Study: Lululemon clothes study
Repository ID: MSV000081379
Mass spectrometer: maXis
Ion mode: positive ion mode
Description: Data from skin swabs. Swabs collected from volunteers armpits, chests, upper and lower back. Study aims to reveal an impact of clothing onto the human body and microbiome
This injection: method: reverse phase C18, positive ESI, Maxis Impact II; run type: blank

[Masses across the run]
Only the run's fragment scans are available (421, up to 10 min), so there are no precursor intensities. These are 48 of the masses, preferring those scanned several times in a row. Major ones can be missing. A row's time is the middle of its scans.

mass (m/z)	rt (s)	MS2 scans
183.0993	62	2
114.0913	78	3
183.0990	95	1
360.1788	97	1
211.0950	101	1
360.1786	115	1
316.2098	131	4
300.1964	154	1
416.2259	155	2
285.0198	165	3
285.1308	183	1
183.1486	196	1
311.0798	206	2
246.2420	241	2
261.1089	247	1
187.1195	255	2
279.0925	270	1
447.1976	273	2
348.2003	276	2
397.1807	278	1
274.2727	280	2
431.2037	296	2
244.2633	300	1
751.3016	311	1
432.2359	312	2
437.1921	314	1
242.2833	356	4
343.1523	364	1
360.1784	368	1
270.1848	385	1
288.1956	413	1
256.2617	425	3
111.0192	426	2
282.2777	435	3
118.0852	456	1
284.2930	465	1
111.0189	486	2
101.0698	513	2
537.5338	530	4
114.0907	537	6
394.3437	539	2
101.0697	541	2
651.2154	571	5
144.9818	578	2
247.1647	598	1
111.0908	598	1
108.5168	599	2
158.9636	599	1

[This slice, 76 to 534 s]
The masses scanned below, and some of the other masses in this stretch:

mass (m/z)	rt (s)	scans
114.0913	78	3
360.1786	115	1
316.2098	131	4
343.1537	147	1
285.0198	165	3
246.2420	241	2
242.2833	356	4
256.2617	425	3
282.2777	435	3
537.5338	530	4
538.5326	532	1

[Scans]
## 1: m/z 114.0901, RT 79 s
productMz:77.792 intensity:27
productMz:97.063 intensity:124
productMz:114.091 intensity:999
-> Ion formula C6H12NO+; adduct and structure open. A better scan would help confirm this.
Peaks:
97.063 C6H9O+
114.091 C6H12NO+ precursor

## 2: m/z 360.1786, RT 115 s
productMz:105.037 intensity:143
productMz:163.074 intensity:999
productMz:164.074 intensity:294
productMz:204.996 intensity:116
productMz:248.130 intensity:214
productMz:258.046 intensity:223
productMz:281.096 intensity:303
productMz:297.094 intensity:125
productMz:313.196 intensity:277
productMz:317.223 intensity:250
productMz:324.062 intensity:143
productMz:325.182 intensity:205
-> Tentative composition C20H26NO5+. Another ion of the same compound would help confirm this. Some main peaks are unassigned, so the spectrum may be mixed.

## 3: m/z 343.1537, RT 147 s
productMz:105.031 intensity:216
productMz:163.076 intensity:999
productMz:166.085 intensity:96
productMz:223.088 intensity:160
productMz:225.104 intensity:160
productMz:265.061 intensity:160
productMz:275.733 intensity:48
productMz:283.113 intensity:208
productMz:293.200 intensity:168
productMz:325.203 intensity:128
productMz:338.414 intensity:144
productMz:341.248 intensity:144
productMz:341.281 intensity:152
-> Likely Di(propylene glycol) dibenzoate, CC(COCC(C)OC(=O)c1ccccc1)OC(=O)c1ccccc1 (C20H22O5, [M+H]+). Some main peaks are unassigned, so the spectrum may be mixed.

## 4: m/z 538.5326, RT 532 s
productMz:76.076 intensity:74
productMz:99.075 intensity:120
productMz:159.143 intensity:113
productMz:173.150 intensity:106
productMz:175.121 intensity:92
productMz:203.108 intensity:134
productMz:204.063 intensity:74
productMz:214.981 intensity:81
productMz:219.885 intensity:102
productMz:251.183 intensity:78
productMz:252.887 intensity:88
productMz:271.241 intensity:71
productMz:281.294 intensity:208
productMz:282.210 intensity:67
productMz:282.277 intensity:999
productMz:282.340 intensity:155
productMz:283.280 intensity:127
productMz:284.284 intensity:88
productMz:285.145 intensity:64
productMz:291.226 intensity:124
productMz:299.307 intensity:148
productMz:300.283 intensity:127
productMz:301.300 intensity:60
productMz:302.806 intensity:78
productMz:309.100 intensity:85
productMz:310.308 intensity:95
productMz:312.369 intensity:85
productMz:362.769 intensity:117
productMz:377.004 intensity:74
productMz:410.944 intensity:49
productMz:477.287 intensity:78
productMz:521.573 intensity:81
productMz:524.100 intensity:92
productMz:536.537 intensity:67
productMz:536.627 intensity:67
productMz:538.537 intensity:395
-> Tentative composition C34H69N2O2+. What was isolated is the M+1 isotope of that ion.

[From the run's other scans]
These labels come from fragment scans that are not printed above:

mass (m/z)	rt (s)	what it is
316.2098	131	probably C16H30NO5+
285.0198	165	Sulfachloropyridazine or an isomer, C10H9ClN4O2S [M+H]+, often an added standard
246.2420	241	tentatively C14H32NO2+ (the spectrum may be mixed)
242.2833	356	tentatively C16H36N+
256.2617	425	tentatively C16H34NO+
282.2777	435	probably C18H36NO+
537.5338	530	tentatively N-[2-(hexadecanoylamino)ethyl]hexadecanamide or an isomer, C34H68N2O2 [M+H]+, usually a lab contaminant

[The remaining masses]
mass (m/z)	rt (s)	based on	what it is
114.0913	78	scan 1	probably C6H12NO+
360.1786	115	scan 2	tentatively C20H26NO5+ (the spectrum may be mixed)
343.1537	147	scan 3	likely Di(propylene glycol) dibenzoate, C20H22O5 [M+H]+ (the spectrum may be mixed), usually a lab contaminant
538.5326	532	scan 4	perhaps an isotope peak of C34H69N2O2+